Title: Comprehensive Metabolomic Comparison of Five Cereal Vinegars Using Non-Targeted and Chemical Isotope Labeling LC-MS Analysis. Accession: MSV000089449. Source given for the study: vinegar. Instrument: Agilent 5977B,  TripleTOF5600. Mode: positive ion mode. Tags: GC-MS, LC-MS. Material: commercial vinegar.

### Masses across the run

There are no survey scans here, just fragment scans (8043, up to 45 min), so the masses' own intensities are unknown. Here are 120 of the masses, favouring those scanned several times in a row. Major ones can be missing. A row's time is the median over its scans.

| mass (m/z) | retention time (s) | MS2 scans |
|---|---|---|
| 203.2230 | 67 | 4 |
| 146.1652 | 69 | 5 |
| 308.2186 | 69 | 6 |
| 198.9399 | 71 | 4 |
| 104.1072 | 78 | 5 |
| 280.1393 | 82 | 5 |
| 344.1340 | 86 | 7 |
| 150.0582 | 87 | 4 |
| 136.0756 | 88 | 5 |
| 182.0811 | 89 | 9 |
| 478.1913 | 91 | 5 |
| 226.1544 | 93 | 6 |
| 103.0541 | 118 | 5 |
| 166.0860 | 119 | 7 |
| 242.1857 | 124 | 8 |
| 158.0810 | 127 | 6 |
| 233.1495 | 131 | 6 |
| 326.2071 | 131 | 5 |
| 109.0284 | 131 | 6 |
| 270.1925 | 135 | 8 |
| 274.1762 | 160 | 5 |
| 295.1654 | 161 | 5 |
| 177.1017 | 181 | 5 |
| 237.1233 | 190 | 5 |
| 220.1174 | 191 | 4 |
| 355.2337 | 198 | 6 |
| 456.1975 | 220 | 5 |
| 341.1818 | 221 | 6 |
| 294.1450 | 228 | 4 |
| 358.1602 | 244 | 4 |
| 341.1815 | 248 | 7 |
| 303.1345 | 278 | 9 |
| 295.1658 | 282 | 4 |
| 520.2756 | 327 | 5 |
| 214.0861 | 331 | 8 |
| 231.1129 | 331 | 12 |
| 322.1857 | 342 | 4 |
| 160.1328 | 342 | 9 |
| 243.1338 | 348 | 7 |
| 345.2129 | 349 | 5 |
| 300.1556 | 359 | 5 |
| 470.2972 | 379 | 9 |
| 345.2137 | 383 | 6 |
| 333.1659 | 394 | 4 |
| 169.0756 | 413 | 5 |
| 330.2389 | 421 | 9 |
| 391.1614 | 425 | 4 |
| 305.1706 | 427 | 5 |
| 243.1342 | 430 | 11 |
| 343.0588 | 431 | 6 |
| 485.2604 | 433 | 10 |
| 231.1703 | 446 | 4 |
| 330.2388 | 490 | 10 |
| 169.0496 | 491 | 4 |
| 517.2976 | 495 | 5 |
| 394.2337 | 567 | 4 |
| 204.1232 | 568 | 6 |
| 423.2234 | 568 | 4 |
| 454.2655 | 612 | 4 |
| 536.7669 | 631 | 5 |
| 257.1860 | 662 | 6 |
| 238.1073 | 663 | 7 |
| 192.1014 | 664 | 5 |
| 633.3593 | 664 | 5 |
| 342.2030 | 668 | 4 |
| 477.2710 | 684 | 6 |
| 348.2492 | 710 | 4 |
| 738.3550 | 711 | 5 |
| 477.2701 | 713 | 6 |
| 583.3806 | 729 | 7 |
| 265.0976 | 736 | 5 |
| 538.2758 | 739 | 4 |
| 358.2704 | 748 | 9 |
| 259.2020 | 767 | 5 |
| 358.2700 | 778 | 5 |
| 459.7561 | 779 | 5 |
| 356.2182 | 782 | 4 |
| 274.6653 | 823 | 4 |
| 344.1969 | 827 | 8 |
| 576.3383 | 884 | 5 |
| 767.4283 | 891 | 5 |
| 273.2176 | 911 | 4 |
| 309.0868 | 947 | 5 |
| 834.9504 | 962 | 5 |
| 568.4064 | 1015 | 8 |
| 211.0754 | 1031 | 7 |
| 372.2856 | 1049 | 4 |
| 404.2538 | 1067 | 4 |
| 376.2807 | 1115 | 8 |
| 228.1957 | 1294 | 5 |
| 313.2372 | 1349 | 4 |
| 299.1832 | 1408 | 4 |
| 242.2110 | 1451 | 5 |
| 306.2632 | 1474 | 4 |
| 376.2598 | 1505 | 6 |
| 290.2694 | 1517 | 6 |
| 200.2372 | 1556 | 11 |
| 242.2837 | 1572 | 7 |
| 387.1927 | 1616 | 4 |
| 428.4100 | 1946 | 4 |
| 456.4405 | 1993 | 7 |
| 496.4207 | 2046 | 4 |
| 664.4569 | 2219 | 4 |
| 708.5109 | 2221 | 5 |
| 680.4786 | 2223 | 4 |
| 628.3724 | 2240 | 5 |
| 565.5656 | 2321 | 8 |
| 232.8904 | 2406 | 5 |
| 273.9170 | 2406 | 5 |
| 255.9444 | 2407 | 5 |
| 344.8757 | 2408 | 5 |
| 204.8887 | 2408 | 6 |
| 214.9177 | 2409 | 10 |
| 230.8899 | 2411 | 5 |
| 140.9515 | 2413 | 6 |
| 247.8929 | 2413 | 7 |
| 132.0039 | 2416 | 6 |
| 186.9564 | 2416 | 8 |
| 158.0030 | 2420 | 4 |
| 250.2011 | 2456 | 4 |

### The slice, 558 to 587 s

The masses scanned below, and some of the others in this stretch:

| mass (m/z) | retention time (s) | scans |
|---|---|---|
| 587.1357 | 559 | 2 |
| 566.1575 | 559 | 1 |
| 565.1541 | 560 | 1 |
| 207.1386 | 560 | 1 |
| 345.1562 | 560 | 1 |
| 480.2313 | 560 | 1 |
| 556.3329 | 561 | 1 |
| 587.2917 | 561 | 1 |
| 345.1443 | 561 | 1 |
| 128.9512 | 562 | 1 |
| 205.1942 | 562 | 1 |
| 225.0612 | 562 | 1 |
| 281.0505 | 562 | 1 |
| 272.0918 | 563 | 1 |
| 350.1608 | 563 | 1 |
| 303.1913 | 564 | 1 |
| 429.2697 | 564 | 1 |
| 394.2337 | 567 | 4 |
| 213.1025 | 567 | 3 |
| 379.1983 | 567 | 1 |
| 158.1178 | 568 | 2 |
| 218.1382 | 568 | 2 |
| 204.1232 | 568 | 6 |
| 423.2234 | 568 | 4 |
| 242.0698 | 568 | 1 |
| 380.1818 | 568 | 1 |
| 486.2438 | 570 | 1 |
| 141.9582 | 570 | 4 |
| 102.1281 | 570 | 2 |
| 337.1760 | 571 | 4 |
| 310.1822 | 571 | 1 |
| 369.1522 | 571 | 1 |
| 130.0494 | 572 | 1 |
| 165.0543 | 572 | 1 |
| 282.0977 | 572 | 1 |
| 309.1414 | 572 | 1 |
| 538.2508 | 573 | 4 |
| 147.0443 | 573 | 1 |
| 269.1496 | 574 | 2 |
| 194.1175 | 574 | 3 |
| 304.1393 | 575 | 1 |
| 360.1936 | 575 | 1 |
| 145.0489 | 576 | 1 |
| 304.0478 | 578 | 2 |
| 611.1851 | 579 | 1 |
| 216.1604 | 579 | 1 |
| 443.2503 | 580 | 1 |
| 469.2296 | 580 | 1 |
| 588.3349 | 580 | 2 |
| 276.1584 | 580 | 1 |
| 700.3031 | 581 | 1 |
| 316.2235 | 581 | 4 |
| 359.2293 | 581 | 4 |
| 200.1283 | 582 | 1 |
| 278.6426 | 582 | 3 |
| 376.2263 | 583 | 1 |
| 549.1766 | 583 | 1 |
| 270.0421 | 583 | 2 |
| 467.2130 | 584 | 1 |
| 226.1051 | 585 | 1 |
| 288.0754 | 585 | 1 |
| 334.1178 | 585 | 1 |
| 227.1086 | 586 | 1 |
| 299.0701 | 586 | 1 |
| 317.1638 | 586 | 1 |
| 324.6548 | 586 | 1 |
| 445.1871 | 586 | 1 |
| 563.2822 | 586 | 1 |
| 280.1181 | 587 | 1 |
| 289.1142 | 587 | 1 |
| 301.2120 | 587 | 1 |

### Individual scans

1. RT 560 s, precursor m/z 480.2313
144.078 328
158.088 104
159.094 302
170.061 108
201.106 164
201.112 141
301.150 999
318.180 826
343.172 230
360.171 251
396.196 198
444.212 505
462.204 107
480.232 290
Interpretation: Precursor loses 2 H2O to 444.212, C6H10O5 to 318.180.

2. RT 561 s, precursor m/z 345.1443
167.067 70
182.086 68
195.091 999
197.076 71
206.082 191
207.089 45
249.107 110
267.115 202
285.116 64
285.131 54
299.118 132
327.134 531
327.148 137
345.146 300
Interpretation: Ion C18H21N2O5+, likely [M+H]+ of C18H20N2O5; structure open. Estimated probability 0.92. Likely class: Harmala alkaloids.
Annotated peaks: 345.146 C18H21N2O5+ (precursor); 327.134 C18H19N2O4+; 206.082 C11H12NO3+; 195.091 C13H11N2+; 167.067 C4H11N2O5+
Chance of each structure for C18H20N2O5 [M+H]+: CC(=O)OCC(O)C(O)CC(O)c1nccc2c1[nH]c1ccccc12 (in silico), p=0.10; CC(=O)OC(CC(O)C(O)CO)c1nccc2c1[nH]c1ccccc12 (in silico), p=0.03; not listed, p=0.87

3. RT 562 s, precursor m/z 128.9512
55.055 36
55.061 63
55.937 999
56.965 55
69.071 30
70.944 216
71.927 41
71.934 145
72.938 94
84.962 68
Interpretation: Reads as inorganic or metal-containing ion. Estimated probability 0.80.

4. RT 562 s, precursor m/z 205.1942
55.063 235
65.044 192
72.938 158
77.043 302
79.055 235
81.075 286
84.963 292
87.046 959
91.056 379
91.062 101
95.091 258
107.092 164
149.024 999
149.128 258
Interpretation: Best ion formula, uncertain: C15H25+. This spectrum alone may not be enough to confirm it. Some main peaks are unassigned, so the spectrum may be mixed.

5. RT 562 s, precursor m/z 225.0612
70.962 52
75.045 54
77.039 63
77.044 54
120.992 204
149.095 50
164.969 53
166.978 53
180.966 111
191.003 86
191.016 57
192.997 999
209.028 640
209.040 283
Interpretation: Low-mass fragments fit 75.045 C3H7O2+.

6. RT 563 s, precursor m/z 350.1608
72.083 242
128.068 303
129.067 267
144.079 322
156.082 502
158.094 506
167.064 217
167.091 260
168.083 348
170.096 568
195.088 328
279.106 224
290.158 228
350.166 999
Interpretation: Low-mass fragments fit 170.096 C12H12N+.

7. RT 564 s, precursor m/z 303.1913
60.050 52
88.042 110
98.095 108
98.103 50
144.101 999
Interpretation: Composition C14H27N2O5+; not identified further. This scan alone may not settle the call.

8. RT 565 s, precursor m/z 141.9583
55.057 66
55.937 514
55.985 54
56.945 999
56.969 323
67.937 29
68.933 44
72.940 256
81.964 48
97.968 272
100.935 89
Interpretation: Reads as inorganic or metal-containing ion. Estimated probability 0.80.

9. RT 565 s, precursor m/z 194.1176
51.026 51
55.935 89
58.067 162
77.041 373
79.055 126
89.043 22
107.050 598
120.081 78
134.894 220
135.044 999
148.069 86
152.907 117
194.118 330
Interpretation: Composition C11H16NO2+; not identified further. Another ion of the same compound would help confirm this.

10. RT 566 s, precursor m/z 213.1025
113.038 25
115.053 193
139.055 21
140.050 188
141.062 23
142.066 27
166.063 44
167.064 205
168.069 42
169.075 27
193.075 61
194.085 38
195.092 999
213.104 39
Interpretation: Ion C13H13N2O+, likely [M+H]+ of C13H12N2O; structure open. Estimated probability 1.00. Likely class: Harmala alkaloids.
Annotated peaks: 213.104 C13H13N2O+ (precursor); 195.092 C13H11N2+; 140.050 C10H6N+
Chance of each structure for C13H12N2O [M+H]+: Cordysinin C, CC(O)c1nccc2c1[nH]c1ccccc12, p=0.49; 2-(9H-beta-Carbolin-1-yl)ethanol, OCCc1nccc2c1[nH]c1ccccc12, p=0.07; 2-(1H-perimidin-2-yl)ethanol, OCCC1=Nc2cccc3cccc(c23)N1, p=0.06; 1-(1H-perimidin-2-yl)ethanol, CC(O)C1=Nc2cccc3cccc(c23)N1, p=0.05; not listed, p=0.33

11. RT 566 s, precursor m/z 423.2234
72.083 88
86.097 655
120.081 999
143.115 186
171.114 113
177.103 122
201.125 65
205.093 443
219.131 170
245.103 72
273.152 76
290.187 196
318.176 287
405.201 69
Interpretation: Ion C20H31N4O6+, likely [M+H]+ of C20H30N4O6; structure open. Estimated probability 0.98.
Annotated peaks: 290.187 C16H24N3O2+; 205.093 C6H13N4O4+; 177.103 C10H13N2O+; 171.114 C8H15N2O2+; 120.081 C8H10N+; 86.097 C5H12N+
Chance of each structure for C20H30N4O6 [M+H]+: CCC(C)C(NC(=O)CNC(=O)C(N)Cc1ccccc1)C(=O)NC(CO)C(=O)O (in silico), p=0.15; not listed, p=0.85

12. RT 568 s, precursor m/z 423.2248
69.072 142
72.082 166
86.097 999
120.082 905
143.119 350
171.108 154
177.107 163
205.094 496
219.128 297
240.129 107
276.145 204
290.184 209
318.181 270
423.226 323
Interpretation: Ion C20H31N4O6+, likely [M+H]+ of C20H30N4O6; structure open. Estimated probability 0.96.
Annotated peaks: 423.226 C20H31N4O6+ (precursor); 318.181 C17H24N3O3+; 276.145 C12H22NO6+; 205.094 C6H13N4O4+; 143.119 C7H15N2O+; 120.082 C8H10N+; 86.097 C5H12N+; 72.082 C4H10N+
Chance of each structure for C20H30N4O6 [M+H]+: CCC(C)C(NC(=O)CNC(=O)C(N)Cc1ccccc1)C(=O)NC(CO)C(=O)O (in silico), p=0.15; not listed, p=0.85

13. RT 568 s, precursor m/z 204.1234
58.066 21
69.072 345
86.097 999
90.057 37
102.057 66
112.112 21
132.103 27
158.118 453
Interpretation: Composition C9H18NO4+; not identified further. Estimated probability 1.00.
Annotated peaks: 158.118 C8H16NO2+; 86.097 C5H12N+

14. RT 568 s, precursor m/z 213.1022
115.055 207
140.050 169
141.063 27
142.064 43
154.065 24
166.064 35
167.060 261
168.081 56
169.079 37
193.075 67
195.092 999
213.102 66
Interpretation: Ion C13H13N2O+, likely [M+H]+ of C13H12N2O; structure open. Estimated probability 1.00.
Annotated peaks: 213.102 C13H13N2O+ (precursor); 195.092 C13H11N2+; 168.081 C12H10N+; 167.060 C11H7N2+; 140.050 C10H6N+; 115.055 C9H7+
Chance of each structure for C13H12N2O [M+H]+: Cordysinin C, CC(O)c1nccc2c1[nH]c1ccccc12, p=0.49; 2-(9H-beta-Carbolin-1-yl)ethanol, OCCc1nccc2c1[nH]c1ccccc12, p=0.07; 2-(1H-perimidin-2-yl)ethanol, OCCC1=Nc2cccc3cccc(c23)N1, p=0.06; 1-(1H-perimidin-2-yl)ethanol, CC(O)C1=Nc2cccc3cccc(c23)N1, p=0.05; not listed, p=0.33

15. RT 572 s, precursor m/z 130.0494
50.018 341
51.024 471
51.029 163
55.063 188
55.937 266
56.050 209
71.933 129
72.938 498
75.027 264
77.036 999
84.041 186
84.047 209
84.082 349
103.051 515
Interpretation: Composition C5H8NO3+; not identified further. Some main peaks are unassigned, so the spectrum may be mixed.

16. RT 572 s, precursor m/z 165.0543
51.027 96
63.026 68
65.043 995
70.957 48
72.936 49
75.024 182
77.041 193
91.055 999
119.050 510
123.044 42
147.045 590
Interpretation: Composition C9H9O3+; not identified further. Another ion of the same compound would help confirm this. Estimated probability 0.98.
Annotated peaks: 147.045 C9H7O2+; 123.044 C7H7O2+; 119.050 C8H7O+; 91.055 C7H7+

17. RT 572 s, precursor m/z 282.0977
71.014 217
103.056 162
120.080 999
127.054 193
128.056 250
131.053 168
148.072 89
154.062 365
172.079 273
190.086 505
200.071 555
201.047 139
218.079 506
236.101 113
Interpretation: [M+H]+ of C13H15NO6; a weak lead is 2-[(1-carboxy-2-phenylethyl)amino]butanedioic acid, O=C(O)CC(NC(Cc1ccccc1)C(=O)O)C(=O)O or something close to it. Estimated probability 0.53.
Annotated peaks: 200.071 C12H10NO2+; 154.062 C8H10O3+•; 127.054 C10H7+; 120.080 C8H10N+

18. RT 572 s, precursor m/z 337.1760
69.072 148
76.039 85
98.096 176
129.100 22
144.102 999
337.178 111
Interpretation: Ion C17H25N2O5+, likely [M+H]+ of C17H24N2O5; structure open. Estimated probability 1.00.
Annotated peaks: 337.178 C17H25N2O5+ (precursor); 144.102 C7H14NO2+; 98.096 C6H12N+; 76.039 C2H6NO2+
Chance of each structure for C17H24N2O5 [M+H]+: CCC(C)C(NCC(=O)O)C(=O)NC(Cc1ccccc1)C(=O)O (in silico), p=0.16; not listed, p=0.84

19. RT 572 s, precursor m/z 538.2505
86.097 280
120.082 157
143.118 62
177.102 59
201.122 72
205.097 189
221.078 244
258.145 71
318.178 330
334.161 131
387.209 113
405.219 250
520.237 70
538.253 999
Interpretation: Ion C24H36N5O9+, likely [M+H]+ of C24H35N5O9; structure open. Estimated probability 0.96.
Annotated peaks: 538.253 C24H36N5O9+ (precursor); 334.161 C13H24N3O7+; 318.178 C12H24N5O5+; 258.145 C11H20N3O4+; 221.078 C7H13N2O6+; 205.097 C11H13N2O2+; 177.102 C10H13N2O+; 143.118 C7H15N2O+; 86.097 C5H12N+

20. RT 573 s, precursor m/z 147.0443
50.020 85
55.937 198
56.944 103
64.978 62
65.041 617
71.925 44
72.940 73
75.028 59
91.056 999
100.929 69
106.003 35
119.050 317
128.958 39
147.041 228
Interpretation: Composition C9H7O2+; not identified further. This scan alone may not settle the call.

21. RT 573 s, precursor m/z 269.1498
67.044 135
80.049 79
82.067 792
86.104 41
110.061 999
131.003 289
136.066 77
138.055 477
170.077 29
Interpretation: Best ion formula, uncertain: C13H21N2O4+. This spectrum alone may not be enough to confirm it. Estimated probability 0.65.
Annotated peaks: 138.055 C7H8NO2+; 110.061 C6H8NO+; 80.049 C5H6N+

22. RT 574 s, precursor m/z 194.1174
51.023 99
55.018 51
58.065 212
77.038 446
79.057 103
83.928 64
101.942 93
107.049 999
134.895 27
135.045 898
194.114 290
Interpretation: Composition C11H16NO2+; not identified further. Estimated probability 1.00.
Annotated peaks: 135.045 C8H7O2+; 107.049 C7H7O+; 77.038 C6H5+; 58.065 C3H8N+; 55.018 C3H3O+; 51.023 C4H3+

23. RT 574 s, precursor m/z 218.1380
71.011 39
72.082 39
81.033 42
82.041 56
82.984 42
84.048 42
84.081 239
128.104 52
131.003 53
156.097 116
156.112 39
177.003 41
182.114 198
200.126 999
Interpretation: Best ion formula, uncertain: C10H20NO4+. This spectrum alone may not be enough to confirm it.

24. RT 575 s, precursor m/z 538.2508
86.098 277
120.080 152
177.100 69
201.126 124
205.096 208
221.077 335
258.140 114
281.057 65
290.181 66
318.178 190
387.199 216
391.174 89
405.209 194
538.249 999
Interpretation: Ion C24H36N5O9+, likely [M+H]+ of C24H35N5O9; structure open. Estimated probability 0.97. Likely class: Polypeptides.
Annotated peaks: 538.249 C24H36N5O9+ (precursor); 387.199 C17H29N3O7+•; 318.178 C12H24N5O5+; 281.057 C15H9N2O4+; 258.140 C6H20N5O6+; 221.077 C7H13N2O6+; 205.096 C9H11N5O+•; 201.126 C12H15N3+•

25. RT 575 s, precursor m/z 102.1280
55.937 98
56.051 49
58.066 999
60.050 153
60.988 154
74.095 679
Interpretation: Best ion formula, uncertain: C6H16N+. This spectrum alone may not be enough to confirm it. Estimated probability 0.70.
Annotated peaks: 58.066 C3H8N+
Chance of each structure: Triethylamine, CCN(CC)CC as [M+H]+, p=0.25; hexylamine, CCCCCCN as [M+H]+, p=0.07; diethyl(dimethyl)azanium, CC[N+](C)(C)CC as [M]+, p=0.03; not listed, p=0.65

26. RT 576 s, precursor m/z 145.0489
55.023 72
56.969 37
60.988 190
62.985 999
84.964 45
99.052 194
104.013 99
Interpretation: Composition C6H9O4+; not identified further. Some main peaks are unassigned, so the spectrum may be mixed.

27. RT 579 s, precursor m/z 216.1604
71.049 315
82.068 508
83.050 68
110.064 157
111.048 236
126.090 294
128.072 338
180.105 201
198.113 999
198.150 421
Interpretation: Precursor loses H2O to 198.150. Low-mass fragments fit 83.050 C5H7O+, 71.049 C4H7O+.

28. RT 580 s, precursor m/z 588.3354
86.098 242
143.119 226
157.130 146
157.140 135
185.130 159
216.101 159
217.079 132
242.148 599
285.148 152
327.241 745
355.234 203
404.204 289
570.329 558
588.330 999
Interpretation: Candidate ion formulas, none certain: C28H47N5NaO7+ 0.18. Precursor loses H2O to 570.329. Low-mass fragments fit 143.119 C7H15N2O+.

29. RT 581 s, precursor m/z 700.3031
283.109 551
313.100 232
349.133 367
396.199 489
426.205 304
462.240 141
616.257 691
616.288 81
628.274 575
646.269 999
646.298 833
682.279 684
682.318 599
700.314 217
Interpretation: No confident match or formula.

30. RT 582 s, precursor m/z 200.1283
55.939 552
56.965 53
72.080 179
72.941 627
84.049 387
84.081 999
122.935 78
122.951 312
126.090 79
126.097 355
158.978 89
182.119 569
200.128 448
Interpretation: Composition C10H18NO3+; not identified further.

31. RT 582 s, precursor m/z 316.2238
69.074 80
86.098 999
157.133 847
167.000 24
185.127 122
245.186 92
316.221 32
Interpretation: Composition C15H30N3O4+; not identified further. This scan alone may not settle the call. Some main peaks are unassigned, so the spectrum may be mixed.

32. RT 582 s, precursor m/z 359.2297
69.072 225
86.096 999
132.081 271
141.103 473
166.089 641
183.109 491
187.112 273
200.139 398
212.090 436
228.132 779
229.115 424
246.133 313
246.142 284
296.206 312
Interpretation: Ion C16H31N4O5+, likely [M+H]+ of C16H30N4O5; structure open. This scan alone may not settle the call. Estimated probability 0.92.
Annotated peaks: 212.090 C8H12N4O3+•; 200.139 C9H18N3O2+; 187.112 C13H15O+; 183.109 C4H15N4O4+; 141.103 C7H13N2O+; 132.081 C9H10N+; 86.096 C5H12N+

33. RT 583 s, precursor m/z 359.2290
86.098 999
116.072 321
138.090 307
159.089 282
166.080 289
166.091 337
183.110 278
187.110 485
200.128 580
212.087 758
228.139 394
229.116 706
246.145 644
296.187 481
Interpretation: Best ion formula, uncertain: C16H31N4O5+.

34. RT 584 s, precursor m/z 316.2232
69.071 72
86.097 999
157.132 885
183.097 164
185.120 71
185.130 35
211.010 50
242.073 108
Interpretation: Composition C15H30N3O4+; not identified further. This scan alone may not settle the call. Some main peaks are unassigned, so the spectrum may be mixed.

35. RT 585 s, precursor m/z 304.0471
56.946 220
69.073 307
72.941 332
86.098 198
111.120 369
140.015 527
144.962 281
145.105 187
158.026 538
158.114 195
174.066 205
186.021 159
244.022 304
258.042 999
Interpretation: Precursor loses CH2O2 to 258.042.

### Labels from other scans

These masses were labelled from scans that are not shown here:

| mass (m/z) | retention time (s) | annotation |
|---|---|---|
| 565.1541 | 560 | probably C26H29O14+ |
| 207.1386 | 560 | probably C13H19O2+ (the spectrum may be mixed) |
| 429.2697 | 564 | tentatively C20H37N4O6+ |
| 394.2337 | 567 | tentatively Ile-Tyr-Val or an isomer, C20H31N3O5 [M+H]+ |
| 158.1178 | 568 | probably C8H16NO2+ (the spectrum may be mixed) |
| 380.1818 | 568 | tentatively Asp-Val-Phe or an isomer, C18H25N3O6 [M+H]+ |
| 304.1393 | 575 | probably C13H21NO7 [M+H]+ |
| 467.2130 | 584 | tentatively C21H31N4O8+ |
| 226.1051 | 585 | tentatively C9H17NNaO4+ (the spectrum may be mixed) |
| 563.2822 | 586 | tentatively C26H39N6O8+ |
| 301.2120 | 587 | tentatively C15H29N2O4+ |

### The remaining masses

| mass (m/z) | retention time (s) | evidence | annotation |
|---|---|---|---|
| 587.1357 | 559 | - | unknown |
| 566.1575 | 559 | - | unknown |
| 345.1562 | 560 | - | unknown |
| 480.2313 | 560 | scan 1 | unknown |
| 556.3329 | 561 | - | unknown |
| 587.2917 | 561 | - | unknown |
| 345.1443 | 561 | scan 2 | probably C18H20N2O5 [M+H]+ |
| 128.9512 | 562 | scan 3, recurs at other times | probably an inorganic or metal-containing ion (perhaps background, or a peak's tail) |
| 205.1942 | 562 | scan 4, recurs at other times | tentatively C15H25+ (the spectrum may be mixed) (perhaps background, or a peak's tail) |
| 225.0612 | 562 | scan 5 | unknown |
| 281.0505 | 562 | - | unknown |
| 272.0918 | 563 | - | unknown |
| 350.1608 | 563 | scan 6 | unknown |
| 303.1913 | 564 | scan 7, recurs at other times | probably C14H27N2O5+ (perhaps background, or a peak's tail) |
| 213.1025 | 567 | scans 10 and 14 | probably C13H12N2O [M+H]+ |
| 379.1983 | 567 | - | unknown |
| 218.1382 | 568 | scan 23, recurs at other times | tentatively C10H20NO4+ (perhaps background, or a peak's tail) |
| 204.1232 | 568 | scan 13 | C9H18NO4+ |
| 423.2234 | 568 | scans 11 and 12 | probably C20H30N4O6 [M+H]+ |
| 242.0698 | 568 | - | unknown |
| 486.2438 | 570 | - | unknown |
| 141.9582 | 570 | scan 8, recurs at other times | probably an inorganic or metal-containing ion (perhaps background, or a peak's tail) |
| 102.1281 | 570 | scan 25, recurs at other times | tentatively C6H16N+ (perhaps background, or a peak's tail) |
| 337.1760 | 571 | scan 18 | probably C17H24N2O5 [M+H]+ |
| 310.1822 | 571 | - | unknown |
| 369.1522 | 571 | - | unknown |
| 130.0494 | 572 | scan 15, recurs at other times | probably C5H8NO3+ (the spectrum may be mixed) (perhaps background, or a peak's tail) |
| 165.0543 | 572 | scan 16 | probably C9H9O3+ |
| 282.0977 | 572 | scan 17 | tentatively 2-[(1-carboxy-2-phenylethyl)amino]butanedioic acid or an isomer, C13H15NO6 [M+H]+ |
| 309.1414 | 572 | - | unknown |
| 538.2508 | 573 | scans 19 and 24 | probably C24H35N5O9 [M+H]+ |
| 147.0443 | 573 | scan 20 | probably C9H7O2+ |
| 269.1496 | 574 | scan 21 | tentatively C13H21N2O4+ |
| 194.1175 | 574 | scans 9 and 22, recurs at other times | probably C11H16NO2+ (perhaps background, or a peak's tail) |
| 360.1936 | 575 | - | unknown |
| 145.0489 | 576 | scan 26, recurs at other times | probably C6H9O4+ (the spectrum may be mixed) (perhaps background, or a peak's tail) |
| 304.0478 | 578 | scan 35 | unknown |
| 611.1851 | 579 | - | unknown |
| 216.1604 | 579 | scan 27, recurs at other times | unknown (perhaps background, or a peak's tail) |
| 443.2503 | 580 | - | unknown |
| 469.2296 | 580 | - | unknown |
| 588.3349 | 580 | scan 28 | unknown |
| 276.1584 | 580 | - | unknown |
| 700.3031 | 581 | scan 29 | unknown |
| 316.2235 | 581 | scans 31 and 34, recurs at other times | probably C15H30N3O4+ (the spectrum may be mixed) (perhaps background, or a peak's tail) |
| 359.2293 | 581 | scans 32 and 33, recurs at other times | probably C16H30N4O5 [M+H]+ (perhaps background, or a peak's tail) |
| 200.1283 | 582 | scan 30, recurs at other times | probably C10H18NO3+ (perhaps background, or a peak's tail) |
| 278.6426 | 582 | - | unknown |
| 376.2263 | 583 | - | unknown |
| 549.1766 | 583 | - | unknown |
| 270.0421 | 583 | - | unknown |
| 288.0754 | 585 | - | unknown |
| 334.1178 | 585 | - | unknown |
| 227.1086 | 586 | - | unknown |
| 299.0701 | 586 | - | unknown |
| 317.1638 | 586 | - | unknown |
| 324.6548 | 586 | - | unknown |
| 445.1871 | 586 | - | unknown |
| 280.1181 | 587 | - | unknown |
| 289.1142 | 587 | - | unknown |